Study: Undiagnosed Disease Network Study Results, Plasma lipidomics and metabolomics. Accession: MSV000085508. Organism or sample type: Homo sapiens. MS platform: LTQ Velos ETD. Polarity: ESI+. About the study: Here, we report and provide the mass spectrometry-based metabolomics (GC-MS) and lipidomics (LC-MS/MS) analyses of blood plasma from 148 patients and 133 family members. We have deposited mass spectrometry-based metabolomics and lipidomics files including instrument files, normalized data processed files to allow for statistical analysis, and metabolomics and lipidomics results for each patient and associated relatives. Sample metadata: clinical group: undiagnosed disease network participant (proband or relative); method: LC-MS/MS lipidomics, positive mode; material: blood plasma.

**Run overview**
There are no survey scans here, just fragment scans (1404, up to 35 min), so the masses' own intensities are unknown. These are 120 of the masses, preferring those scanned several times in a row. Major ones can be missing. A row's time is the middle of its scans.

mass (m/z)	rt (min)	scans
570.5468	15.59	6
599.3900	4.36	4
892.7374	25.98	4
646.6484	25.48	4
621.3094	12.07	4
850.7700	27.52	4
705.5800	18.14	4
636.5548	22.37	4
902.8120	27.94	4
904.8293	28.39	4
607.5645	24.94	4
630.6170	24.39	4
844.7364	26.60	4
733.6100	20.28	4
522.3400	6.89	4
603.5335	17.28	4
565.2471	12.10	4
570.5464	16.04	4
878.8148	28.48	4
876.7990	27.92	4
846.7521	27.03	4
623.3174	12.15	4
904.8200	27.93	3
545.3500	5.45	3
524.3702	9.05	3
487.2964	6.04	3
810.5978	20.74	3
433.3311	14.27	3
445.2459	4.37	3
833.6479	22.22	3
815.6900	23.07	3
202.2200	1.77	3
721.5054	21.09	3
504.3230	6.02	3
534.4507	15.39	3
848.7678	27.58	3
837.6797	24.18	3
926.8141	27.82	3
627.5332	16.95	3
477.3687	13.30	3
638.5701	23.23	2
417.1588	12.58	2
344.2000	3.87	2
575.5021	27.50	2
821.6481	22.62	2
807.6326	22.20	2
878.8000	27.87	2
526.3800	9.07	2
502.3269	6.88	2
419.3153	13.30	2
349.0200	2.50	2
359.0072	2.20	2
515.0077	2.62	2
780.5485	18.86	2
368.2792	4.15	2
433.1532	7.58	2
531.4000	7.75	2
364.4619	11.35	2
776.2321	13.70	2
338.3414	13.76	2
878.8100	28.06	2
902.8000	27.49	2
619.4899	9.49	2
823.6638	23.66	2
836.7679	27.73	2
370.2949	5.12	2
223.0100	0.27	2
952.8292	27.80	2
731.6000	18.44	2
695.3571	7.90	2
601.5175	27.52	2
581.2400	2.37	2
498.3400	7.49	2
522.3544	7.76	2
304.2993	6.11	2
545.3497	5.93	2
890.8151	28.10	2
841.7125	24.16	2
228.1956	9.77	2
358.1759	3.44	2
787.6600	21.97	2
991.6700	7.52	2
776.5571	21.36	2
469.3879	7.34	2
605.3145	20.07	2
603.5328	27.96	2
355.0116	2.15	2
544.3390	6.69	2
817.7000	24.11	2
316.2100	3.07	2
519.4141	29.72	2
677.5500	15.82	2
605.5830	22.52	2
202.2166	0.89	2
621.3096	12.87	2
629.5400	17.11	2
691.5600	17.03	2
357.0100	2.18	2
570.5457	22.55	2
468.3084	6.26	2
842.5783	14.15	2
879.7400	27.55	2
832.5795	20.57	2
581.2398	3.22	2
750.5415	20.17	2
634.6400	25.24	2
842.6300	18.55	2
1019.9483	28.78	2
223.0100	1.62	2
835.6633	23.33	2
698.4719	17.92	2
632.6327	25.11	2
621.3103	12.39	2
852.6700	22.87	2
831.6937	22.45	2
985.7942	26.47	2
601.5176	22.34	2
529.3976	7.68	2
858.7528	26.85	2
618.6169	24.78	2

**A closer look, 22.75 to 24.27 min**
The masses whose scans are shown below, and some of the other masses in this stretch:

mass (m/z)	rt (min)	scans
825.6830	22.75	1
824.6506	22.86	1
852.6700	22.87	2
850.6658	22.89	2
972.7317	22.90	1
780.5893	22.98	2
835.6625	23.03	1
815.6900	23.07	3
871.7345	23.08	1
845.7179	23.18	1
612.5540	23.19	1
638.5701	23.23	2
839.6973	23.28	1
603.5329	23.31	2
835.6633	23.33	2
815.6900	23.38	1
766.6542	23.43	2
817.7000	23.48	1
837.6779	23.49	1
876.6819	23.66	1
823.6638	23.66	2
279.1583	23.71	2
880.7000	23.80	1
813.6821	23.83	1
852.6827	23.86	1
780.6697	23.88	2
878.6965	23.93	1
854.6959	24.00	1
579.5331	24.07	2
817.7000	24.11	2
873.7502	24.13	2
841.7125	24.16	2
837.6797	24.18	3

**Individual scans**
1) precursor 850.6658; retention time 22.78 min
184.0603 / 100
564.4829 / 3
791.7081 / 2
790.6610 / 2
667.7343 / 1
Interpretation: A weak lead: PC 42:3, C50H94NO8P, [M+H-H2O]+. A better scan would help confirm this. Estimated probability 0.66.
Annotated peaks: 184.0603 C8H10NO4+

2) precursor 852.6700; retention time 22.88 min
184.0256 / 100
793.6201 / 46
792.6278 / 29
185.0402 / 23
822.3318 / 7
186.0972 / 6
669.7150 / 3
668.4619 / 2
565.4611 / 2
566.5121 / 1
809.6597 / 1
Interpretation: Best ion formula, uncertain: C50H93NO7P+. What was isolated is the M+2 isotope of that ion.

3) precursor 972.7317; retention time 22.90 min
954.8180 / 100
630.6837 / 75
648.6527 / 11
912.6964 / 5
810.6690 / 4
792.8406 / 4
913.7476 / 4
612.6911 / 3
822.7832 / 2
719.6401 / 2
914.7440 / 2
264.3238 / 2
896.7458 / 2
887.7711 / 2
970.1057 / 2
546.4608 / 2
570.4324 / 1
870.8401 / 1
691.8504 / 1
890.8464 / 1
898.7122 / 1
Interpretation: Ion formula C54H102NO13+; adduct and structure open. A better scan would help confirm this.

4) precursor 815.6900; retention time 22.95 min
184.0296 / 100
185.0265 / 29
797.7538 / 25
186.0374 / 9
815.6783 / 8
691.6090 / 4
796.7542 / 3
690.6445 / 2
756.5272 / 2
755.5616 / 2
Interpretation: Best ion formula, uncertain: C47H94N2O6P+. What was isolated is the M+2 isotope of that ion.

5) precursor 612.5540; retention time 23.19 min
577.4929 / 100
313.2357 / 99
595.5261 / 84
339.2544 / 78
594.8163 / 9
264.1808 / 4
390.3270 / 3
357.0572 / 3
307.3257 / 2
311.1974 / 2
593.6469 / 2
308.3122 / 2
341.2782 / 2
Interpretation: Ion formula C37H74NO5+; adduct and structure open. A better scan would help confirm this.

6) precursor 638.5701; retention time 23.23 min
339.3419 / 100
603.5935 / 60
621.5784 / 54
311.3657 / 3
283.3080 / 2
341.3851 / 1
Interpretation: Ion formula C39H76NO5+; adduct and structure open. A better scan would help confirm this. Some main peaks are unassigned, so the spectrum may be mixed.

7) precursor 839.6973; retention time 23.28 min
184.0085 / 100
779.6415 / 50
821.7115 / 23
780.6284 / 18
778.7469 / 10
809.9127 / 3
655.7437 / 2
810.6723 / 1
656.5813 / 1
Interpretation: Best ion formula, uncertain: C49H96N2O6P+. A better scan would help confirm this.

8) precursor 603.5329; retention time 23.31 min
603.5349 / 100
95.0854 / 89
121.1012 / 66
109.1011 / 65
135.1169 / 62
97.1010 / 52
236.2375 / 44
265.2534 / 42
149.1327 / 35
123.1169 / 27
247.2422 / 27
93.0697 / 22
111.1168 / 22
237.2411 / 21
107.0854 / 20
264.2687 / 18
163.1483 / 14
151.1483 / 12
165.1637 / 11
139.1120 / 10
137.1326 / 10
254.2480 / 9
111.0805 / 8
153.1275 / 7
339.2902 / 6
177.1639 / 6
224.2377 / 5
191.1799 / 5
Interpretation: C39H71O4+; most likely C39H72O5 as [M+H-H2O]+. No structure assigned. Estimated probability 0.87. Likely class: Glycerolipids.
Annotated peaks: 93.0697 C7H9+; 95.0854 C7H11+; 97.1010 C7H13+; 107.0854 C8H11+; 109.1011 C8H13+; 111.0805 C7H11O+; 111.1168 C8H15+; 121.1012 C9H13+; 123.1169 C9H15+; 135.1169 C10H15+; 137.1326 C10H17+; 139.1120 C9H15O+; 149.1327 C11H17+; 151.1483 C11H19+; 153.1275 C10H17O+; 163.1483 C12H19+; 165.1637 C12H21+; 177.1639 C13H21+; 191.1799 C14H23+; 247.2422 C18H31+; 265.2534 C18H33O+; 339.2902 C21H39O3+; 603.5349 C39H71O4+ (precursor)

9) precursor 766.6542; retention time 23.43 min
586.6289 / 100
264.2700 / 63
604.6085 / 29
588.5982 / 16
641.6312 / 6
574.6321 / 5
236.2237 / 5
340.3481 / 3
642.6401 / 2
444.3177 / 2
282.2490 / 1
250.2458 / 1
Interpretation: Likely the lipid HexCer 40:1;O2 (C46H89NO8, [M+H-H2O]+). Estimated probability 0.72.
Annotated peaks: 264.2700 C18H34N+; 586.6289 C41H80N+ (C5H8O7 lost)

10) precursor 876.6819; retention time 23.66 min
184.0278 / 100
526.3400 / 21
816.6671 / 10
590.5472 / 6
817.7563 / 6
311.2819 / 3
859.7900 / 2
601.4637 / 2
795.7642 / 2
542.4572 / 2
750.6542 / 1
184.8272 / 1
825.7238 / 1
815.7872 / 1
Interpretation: Best ion formula, uncertain: C52H95NO7P+. A better scan would help confirm this. Estimated probability 0.75.
Annotated peaks: 184.0278 C8H9O3P+•; 526.3400 C29H51O6P+•; 816.6671 C50H91NO5P+ (C2H4O2 lost)

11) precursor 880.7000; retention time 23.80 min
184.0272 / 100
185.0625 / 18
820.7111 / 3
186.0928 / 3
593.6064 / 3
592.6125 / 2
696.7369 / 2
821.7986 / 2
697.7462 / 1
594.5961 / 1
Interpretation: Best ion formula, uncertain: C52H97NO7P+. What was isolated is the M+2 isotope of that ion.

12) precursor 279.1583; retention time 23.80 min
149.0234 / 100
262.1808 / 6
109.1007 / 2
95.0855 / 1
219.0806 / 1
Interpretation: C16H23O4+; most likely C16H22O4 as [M+H]+. No structure assigned. Estimated probability 0.84. Likely class: Benzene and substituted derivatives.
Annotated peaks: 149.0234 C8H5O3+ (C8H18O lost)

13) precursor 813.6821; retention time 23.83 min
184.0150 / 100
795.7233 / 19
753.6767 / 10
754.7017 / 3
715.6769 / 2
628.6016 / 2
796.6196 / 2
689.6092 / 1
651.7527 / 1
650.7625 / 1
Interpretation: Best ion formula, uncertain: C47H94N2O6P+. A better scan would help confirm this. Estimated probability 0.69.
Annotated peaks: 184.0150 C7H7NO3P+

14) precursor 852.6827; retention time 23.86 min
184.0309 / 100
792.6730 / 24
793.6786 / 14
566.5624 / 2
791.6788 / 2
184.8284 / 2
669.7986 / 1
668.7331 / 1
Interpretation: Likely the lipid PC O-42:4 (C50H94NO7P, [M+H]+). A better scan would help confirm this. Estimated probability 0.72.

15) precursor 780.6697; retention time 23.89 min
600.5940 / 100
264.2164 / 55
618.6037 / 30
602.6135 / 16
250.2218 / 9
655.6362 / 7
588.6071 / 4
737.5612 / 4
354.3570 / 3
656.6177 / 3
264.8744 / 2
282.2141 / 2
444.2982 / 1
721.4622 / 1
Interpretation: C47H90NO7+; most likely C47H91NO8 as [M+H-H2O]+. No structure assigned. Estimated probability 0.92. Likely class: Sphingolipids. A better scan would help confirm this.
Annotated peaks: 264.2164 C13H30NO4+; 588.6071 C40H78NO+ (C7H12O6 lost); 600.5940 C37H78NO4+ (C10H12O3 lost); 655.6362 C45H83O2+ (C2H7NO5 lost)

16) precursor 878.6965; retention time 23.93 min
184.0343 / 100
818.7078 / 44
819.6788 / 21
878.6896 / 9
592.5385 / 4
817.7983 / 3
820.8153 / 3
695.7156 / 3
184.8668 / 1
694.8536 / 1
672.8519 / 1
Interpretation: Best ion formula, uncertain: C52H97NO7P+. A better scan would help confirm this. Some main peaks are unassigned, so the spectrum may be mixed.

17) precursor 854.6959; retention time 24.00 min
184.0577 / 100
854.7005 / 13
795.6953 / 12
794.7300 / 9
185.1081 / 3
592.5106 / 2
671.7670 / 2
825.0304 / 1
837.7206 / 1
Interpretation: Best ion formula, uncertain: C50H97NO7P+. A better scan would help confirm this.

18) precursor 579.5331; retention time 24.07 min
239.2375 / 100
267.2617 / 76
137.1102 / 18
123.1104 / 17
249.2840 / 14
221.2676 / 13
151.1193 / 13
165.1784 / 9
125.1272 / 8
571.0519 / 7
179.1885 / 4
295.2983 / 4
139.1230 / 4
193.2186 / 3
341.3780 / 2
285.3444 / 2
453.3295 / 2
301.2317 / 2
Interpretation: Best ion formula, uncertain: C37H71O4+.

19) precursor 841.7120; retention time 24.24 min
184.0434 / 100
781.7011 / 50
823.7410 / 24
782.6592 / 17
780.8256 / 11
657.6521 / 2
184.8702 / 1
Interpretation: Likely the lipid SM 44:2;O2 (C49H97N2O6P, [M+H]+). A better scan would help confirm this. Estimated probability 0.76.

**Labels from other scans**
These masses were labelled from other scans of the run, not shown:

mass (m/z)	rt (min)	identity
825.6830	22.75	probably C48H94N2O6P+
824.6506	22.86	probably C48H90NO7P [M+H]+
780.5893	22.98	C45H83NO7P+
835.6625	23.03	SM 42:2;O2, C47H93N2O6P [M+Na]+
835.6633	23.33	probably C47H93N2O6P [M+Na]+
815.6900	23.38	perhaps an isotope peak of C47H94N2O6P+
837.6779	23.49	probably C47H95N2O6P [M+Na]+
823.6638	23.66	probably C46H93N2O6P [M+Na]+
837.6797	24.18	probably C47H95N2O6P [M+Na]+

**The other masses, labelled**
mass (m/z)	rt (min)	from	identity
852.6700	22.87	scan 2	perhaps an isotope peak of C50H93NO7P+
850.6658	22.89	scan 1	tentatively PC 42:3, C50H94NO8P [M+H-H2O]+
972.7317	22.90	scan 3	probably C54H102NO13+
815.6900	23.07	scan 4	perhaps an isotope peak of C47H94N2O6P+
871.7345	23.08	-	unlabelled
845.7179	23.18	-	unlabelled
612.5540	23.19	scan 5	probably C37H74NO5+
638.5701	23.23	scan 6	probably C39H76NO5+ (the spectrum may be mixed)
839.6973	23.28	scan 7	tentatively C49H96N2O6P+
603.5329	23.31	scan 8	probably C39H72O5 [M+H-H2O]+
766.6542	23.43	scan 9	likely HexCer 40:1;O2, C46H89NO8 [M+H-H2O]+
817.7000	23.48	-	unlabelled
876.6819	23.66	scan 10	tentatively C52H95NO7P+
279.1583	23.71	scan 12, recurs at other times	probably C16H22O4 [M+H]+ (perhaps background, or a peak's tail)
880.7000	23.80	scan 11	perhaps an isotope peak of C52H97NO7P+
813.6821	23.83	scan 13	tentatively C47H94N2O6P+
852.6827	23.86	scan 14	likely PC O-42:4, C50H94NO7P [M+H]+
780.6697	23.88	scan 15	probably C47H91NO8 [M+H-H2O]+
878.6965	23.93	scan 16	tentatively C52H97NO7P+ (the spectrum may be mixed)
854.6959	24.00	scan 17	tentatively C50H97NO7P+
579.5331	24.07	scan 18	tentatively C37H71O4+
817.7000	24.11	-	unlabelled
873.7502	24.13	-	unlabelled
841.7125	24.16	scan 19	likely SM 44:2;O2, C49H97N2O6P [M+H]+